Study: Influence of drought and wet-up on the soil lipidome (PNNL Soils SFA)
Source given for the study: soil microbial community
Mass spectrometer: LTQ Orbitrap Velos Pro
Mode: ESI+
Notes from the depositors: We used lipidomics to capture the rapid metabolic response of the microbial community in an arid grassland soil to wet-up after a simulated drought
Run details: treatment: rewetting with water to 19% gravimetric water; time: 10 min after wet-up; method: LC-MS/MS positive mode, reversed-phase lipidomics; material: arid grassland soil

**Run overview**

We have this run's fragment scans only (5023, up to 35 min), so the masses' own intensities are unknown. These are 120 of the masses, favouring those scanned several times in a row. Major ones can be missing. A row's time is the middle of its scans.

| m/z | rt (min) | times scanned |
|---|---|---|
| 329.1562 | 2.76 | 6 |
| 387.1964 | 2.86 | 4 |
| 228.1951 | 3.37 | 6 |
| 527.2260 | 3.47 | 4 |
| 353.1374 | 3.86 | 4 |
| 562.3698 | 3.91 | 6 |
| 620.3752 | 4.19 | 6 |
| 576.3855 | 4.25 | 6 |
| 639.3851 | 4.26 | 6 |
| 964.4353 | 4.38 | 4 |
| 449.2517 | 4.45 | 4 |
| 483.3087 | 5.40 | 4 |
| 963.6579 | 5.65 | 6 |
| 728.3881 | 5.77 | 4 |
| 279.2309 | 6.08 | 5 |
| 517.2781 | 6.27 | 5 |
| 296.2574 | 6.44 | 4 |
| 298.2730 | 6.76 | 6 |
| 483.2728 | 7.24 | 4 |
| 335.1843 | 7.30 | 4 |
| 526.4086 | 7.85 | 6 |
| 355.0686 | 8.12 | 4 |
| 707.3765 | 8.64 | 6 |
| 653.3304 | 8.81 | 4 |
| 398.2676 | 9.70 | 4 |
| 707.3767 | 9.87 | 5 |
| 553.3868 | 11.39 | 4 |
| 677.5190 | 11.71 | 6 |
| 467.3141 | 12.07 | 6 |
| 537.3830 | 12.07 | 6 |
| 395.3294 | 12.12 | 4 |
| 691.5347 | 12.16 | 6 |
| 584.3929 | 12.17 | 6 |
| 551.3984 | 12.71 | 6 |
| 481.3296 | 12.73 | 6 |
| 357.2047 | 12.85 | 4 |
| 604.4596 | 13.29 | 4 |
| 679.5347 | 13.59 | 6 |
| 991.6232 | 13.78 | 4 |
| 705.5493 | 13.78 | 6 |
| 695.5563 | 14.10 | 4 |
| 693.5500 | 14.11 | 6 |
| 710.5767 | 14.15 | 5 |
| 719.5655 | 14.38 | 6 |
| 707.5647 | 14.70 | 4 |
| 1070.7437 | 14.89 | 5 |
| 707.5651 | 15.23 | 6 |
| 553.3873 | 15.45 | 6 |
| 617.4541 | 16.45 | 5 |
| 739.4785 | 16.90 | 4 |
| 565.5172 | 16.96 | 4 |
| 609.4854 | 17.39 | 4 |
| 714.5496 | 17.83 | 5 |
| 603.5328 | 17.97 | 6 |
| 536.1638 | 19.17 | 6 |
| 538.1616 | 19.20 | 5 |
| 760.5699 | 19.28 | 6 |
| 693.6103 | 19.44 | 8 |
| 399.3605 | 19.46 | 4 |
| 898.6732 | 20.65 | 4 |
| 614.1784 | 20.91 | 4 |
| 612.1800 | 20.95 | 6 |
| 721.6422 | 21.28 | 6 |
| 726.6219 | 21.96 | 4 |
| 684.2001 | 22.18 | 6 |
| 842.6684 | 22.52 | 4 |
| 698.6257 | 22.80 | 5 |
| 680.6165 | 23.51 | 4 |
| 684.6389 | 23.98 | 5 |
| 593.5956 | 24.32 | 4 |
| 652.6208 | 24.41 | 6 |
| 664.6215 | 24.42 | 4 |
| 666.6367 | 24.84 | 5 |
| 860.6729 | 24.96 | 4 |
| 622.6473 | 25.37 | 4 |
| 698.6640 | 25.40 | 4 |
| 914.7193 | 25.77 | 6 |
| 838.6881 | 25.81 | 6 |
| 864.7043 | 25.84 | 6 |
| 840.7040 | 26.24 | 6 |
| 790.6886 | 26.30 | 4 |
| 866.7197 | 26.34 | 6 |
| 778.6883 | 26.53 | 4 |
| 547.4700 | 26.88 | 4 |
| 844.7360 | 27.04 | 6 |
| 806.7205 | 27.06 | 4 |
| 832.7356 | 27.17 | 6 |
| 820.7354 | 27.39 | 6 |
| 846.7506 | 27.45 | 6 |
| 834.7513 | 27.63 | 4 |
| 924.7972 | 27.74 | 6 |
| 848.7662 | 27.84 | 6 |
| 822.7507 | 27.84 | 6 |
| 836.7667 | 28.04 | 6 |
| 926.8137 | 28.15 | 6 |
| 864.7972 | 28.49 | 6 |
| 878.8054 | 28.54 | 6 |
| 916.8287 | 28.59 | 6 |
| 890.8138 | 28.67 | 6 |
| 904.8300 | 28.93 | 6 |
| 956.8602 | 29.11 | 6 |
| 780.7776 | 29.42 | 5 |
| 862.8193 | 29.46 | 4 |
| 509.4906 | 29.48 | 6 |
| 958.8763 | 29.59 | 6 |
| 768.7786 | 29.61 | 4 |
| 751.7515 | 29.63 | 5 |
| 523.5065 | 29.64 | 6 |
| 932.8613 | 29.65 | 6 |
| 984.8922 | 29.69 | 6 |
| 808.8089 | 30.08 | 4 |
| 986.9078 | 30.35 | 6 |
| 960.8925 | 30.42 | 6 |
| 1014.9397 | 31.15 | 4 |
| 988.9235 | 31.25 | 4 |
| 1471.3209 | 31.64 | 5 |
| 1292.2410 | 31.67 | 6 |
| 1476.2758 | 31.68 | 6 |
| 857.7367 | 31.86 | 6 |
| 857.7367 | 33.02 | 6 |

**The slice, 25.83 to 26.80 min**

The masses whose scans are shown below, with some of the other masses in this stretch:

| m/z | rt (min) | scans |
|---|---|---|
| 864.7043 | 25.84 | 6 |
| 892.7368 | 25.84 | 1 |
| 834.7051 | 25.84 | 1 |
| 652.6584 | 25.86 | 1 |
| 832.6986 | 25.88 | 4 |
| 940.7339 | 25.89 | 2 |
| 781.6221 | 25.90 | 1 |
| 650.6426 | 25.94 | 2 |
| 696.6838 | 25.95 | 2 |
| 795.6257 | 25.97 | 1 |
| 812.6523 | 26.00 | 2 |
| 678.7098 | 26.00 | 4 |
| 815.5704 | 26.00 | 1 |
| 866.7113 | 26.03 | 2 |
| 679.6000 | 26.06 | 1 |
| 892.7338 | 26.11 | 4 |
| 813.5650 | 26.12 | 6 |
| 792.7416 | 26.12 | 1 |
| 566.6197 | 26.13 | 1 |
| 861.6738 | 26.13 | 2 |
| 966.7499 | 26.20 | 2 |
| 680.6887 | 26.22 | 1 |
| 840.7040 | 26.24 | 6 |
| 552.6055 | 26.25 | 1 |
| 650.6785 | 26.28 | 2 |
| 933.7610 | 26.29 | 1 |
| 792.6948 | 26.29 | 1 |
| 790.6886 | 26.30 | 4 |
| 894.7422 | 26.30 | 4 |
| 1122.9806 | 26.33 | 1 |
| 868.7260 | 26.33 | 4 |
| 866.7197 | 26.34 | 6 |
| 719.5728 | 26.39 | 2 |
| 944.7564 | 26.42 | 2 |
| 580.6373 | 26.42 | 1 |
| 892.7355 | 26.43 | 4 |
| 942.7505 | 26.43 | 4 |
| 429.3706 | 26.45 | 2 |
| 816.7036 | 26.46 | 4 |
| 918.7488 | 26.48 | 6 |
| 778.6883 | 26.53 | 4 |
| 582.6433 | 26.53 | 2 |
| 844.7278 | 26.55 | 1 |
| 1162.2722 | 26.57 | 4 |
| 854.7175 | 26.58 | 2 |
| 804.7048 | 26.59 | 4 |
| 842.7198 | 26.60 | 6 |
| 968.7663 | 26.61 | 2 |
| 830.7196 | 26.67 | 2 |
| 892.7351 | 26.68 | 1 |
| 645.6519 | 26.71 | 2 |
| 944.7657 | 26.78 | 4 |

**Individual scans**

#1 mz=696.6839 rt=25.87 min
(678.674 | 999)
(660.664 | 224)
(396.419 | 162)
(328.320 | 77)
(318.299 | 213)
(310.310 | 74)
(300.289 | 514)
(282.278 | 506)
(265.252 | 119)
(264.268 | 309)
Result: Precursor loses H2O to 678.674, 2 H2O to 660.664. Tentatively the lipid Cer 44:0;O3 (C44H89NO4, [M+H]+). Estimated probability 0.66.

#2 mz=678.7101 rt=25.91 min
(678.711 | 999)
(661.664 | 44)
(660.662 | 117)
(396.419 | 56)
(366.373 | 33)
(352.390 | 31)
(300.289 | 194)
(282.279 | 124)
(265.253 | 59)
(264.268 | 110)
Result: Best ion formula, uncertain: C45H92NO2+. This scan alone may not settle the call. Estimated probability 0.71.

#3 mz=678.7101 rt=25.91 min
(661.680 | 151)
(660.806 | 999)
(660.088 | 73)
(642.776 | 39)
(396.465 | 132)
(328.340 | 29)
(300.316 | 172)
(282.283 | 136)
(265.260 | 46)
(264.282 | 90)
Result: Best ion formula, uncertain: C45H92NO2+.

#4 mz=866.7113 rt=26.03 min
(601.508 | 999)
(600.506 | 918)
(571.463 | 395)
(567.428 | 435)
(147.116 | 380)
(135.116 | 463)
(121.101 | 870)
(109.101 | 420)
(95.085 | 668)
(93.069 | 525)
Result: Best ion formula, uncertain: C55H94NO6+. What was isolated is the M+2 isotope of that ion. Estimated probability 0.65.

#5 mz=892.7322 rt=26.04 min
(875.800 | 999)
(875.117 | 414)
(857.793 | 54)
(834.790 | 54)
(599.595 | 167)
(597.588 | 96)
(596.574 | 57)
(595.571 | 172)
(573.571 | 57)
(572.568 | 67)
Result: The ion is C57H98NO6+. This scan alone may not settle the call. Much of the strong signal is not assigned to this ion.

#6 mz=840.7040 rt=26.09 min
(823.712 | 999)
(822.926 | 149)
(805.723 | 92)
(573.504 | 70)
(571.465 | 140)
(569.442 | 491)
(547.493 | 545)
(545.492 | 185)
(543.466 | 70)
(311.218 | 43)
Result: Best ion formula, uncertain: C53H94NO6+.

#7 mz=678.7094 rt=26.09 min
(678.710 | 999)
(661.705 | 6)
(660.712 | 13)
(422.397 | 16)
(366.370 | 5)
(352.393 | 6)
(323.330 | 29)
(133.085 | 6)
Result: Best ion formula, uncertain: C45H92NO2+. This scan alone may not settle the call. Estimated probability 0.71.

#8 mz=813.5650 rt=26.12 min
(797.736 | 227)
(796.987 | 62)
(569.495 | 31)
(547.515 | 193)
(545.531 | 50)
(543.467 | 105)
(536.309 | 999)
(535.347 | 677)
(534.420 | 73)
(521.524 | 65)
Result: Best ion formula, uncertain: C53H73N4O3+. This scan alone may not settle the call.

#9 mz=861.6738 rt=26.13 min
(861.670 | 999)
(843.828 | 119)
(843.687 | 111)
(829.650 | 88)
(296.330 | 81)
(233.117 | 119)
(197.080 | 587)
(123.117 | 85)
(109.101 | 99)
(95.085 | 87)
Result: Precursor loses CH4O to 829.650. Small ions: 123.117 C9H15+, 109.101 C8H13+, 95.085 C7H11+. No formula scored well. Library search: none.

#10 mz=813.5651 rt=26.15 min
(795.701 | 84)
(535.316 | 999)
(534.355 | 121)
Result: Ion C53H73N4O3+, likely [M+H]+ of C53H72N4O3; structure open. This scan alone may not settle the call. Estimated probability 0.77.
Structure candidates for C53H72N4O3 [M+H]+, most likely first: C=CC1=C(C)C2=NC1=CC1=NC(=CC3=C(C)C4=C(O)CC(=C5NC(=C2)C(C)C5CCC(=O)OCC=C(C)CCCC(C)CCCC(C)CCCC(C)C)C4=N3)C(CC)=C1C (0.33); not listed (0.67)

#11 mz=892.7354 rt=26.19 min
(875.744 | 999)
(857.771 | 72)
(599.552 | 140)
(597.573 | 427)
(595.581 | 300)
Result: Best ion formula, uncertain: C57H98NO6+.

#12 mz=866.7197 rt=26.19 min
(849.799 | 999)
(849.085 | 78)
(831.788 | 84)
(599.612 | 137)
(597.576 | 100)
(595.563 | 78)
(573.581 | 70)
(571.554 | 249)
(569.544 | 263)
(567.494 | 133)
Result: Best ion formula, uncertain: C55H96NO6+. Much of the strong signal is not assigned to this ion.

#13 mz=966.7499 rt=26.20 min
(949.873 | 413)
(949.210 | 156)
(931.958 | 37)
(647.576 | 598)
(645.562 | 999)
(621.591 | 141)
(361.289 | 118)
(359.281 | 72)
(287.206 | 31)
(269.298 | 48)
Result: Best ion formula, uncertain: C63H100NO6+.

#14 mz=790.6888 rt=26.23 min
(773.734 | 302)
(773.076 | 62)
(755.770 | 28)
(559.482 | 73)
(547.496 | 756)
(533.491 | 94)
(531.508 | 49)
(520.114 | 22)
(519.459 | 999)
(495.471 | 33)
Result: Best ion formula, uncertain: C49H92NO6+. Estimated probability 0.72.

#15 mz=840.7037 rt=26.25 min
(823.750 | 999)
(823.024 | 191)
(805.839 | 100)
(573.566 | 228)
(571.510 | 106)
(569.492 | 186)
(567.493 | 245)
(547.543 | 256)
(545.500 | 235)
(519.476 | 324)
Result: Best ion formula, uncertain: C53H94NO6+.

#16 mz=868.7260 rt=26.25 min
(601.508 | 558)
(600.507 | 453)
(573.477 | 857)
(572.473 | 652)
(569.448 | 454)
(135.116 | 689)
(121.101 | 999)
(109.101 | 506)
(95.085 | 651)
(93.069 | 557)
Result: Best ion formula, uncertain: C55H96NO6+.

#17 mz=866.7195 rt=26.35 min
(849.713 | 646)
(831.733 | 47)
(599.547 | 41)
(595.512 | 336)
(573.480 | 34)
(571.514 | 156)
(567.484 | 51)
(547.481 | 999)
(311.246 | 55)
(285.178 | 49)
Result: Best ion formula, uncertain: C55H96NO6+. Estimated probability 0.88.

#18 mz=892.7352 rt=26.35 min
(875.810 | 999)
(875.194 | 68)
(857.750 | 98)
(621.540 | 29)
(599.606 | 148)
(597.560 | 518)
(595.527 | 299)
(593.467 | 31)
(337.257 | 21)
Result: Fragment formulas: 597.560 C41H73O2+, 595.527 C37H71O5+. Best ion formula, uncertain: C57H98NO6+. Much of the strong signal is not assigned to this ion.

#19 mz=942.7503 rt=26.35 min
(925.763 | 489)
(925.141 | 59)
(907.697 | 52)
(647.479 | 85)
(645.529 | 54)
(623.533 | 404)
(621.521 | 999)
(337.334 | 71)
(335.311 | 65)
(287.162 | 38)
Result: Best ion formula, uncertain: C61H100NO6+.

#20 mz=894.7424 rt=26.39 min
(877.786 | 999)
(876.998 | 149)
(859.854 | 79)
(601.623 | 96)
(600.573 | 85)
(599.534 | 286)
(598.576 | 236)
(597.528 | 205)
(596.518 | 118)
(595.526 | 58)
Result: Best ion formula, uncertain: C57H98NO6+. What was isolated is the M+2 isotope of that ion.

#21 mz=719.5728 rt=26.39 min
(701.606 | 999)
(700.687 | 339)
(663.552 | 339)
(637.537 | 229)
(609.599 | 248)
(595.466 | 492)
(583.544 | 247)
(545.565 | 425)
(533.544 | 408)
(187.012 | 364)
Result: The ion is C51H75O2+. This scan alone may not settle the call.

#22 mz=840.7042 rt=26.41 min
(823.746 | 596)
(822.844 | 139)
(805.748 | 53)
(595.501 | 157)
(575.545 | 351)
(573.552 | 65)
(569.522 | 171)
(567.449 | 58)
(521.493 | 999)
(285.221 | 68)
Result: Fragments: 521.493 C34H65O3+, 285.221 C20H29O+. Best ion formula, uncertain: C53H94NO6+.

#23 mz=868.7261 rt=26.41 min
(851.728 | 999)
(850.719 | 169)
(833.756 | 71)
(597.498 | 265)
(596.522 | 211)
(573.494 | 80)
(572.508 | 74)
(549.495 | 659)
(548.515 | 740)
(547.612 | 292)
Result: Precursor loses H2O to 850.719. Best ion formula, uncertain: C55H96NO6+. What was isolated is the M+2 isotope of that ion.

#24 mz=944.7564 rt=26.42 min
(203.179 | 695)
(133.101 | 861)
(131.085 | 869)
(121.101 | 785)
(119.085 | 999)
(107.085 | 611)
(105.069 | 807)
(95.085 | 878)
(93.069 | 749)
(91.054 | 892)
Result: Best ion formula, uncertain: C61H100NO6+.

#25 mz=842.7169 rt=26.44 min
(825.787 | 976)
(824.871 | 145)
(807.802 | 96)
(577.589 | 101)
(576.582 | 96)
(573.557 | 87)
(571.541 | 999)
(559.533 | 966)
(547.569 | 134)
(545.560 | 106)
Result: Best ion formula, uncertain: C53H96NO6+. This scan alone may not settle the call.

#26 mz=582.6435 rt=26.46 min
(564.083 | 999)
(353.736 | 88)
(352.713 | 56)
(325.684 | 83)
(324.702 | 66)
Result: Reads as inorganic or metal-containing ion. This scan alone may not settle the call. Estimated probability 0.78.

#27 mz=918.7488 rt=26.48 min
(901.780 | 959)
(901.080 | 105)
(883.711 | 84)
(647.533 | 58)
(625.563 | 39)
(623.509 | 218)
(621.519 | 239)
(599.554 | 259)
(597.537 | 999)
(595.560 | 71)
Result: Assigned product ions: 883.711 C59H95O5+, 621.519 C42H69O3+, 599.554 C44H71+, 597.537 C44H69+. Best ion formula, uncertain: C59H100NO6+. Estimated probability 0.74. Class: Glycerolipids.

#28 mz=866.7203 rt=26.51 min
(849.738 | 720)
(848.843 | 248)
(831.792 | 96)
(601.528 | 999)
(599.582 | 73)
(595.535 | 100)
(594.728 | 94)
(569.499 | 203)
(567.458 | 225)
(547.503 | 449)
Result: The ion is C55H96NO6+. This scan alone may not settle the call.

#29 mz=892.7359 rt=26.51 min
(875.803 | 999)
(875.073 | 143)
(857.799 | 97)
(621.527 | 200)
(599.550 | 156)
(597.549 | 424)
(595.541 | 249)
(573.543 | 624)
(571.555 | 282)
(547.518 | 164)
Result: Best ion formula, uncertain: C57H98NO6+. This scan alone may not settle the call.

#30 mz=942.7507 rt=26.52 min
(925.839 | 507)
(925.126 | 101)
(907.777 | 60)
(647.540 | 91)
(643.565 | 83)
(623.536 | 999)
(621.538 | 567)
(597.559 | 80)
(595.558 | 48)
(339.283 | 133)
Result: Best ion formula, uncertain: C61H100NO6+.

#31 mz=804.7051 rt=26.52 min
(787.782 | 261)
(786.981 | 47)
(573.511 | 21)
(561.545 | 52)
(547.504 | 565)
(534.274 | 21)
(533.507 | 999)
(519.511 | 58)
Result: Best ion formula, uncertain: C50H94NO6+.

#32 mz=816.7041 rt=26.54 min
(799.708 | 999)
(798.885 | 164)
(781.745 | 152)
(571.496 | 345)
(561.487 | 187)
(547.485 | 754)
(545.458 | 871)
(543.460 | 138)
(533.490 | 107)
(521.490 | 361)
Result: Best ion formula, uncertain: C51H94NO6+.

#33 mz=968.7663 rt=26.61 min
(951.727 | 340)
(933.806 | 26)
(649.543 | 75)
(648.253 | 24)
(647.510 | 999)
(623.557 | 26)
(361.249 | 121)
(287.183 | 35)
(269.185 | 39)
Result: Best ion formula, uncertain: C63H102NO6+. This scan alone may not settle the call. Estimated probability 0.82.

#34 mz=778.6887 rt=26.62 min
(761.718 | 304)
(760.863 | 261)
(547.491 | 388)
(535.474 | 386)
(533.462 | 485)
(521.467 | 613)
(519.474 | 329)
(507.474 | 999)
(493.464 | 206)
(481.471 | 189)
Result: Fragment formulas: 547.491 C32H67O6+, 519.474 C34H63O3+, 507.474 C33H63O3+. The ion is C48H92NO6+.

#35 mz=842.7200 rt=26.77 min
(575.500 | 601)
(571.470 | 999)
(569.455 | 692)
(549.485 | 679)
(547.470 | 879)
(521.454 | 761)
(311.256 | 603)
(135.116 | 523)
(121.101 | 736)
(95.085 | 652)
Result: [M+NH4]+ of TG 50:5, C53H92O6 (rule-based lipid annotation). Only the total of carbons and double bonds is known.

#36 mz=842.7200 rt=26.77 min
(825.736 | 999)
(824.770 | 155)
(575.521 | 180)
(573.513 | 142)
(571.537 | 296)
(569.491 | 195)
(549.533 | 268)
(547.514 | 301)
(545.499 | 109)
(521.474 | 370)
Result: Assigned product ions: 575.521 C34H71O6+, 569.491 C38H65O3+. Best ion formula, uncertain: C53H96NO6+.

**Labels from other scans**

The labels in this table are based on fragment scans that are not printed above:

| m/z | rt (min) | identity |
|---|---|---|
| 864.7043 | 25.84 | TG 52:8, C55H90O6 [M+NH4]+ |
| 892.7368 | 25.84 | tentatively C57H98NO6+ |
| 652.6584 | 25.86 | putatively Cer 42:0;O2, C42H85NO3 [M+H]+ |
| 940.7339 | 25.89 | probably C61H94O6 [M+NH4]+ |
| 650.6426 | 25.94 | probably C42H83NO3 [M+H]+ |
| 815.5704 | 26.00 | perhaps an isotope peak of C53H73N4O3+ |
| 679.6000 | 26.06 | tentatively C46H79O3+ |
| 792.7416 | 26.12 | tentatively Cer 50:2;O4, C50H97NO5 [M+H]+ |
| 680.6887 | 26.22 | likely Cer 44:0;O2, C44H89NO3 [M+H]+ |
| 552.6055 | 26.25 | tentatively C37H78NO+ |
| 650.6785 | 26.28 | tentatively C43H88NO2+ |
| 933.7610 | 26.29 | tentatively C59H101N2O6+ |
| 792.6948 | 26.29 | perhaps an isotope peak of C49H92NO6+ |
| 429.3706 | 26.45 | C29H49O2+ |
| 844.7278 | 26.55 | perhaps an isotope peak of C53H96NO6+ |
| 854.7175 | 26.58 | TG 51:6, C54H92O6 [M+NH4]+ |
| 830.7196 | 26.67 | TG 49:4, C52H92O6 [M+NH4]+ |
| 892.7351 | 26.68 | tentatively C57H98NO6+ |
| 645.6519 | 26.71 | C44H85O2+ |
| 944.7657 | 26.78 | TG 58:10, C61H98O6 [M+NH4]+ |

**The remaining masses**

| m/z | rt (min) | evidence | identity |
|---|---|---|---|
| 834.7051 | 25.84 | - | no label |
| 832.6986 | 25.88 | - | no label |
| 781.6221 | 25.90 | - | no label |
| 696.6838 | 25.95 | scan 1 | tentatively Cer 44:0;O3, C44H89NO4 [M+H]+ |
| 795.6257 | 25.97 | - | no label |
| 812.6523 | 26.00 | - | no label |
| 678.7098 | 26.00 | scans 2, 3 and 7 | tentatively C45H92NO2+ |
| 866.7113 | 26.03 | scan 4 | perhaps an isotope peak of C55H94NO6+ |
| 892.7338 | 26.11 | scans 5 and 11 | probably C57H98NO6+ (the spectrum may be mixed) |
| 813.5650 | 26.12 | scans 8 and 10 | probably C53H72N4O3 [M+H]+ |
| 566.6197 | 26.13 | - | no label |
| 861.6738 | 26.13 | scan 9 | no label |
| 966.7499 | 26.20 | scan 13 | tentatively C63H100NO6+ |
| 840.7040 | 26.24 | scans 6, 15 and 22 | tentatively C53H94NO6+ |
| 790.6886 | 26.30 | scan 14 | tentatively C49H92NO6+ |
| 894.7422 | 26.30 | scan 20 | perhaps an isotope peak of C57H98NO6+ |
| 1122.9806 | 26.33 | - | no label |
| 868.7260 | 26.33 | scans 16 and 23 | perhaps an isotope peak of C55H96NO6+ |
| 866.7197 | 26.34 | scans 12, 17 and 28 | tentatively C55H96NO6+ (the spectrum may be mixed) |
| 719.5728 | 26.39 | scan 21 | probably C51H75O2+ |
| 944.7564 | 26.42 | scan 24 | perhaps an isotope peak of C61H100NO6+ |
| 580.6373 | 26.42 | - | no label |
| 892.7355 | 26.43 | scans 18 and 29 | tentatively C57H98NO6+ (the spectrum may be mixed) |
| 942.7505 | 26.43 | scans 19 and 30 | tentatively C61H100NO6+ |
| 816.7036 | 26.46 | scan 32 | tentatively C51H94NO6+ |
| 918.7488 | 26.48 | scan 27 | tentatively C59H100NO6+ |
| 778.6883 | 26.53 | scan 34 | probably C48H92NO6+ |
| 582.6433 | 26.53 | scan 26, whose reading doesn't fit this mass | no label |
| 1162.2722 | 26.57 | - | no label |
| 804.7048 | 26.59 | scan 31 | tentatively C50H94NO6+ |
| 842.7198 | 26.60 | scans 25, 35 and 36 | TG 50:5, C53H92O6 [M+NH4]+ |
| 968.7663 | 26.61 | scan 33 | tentatively C63H102NO6+ |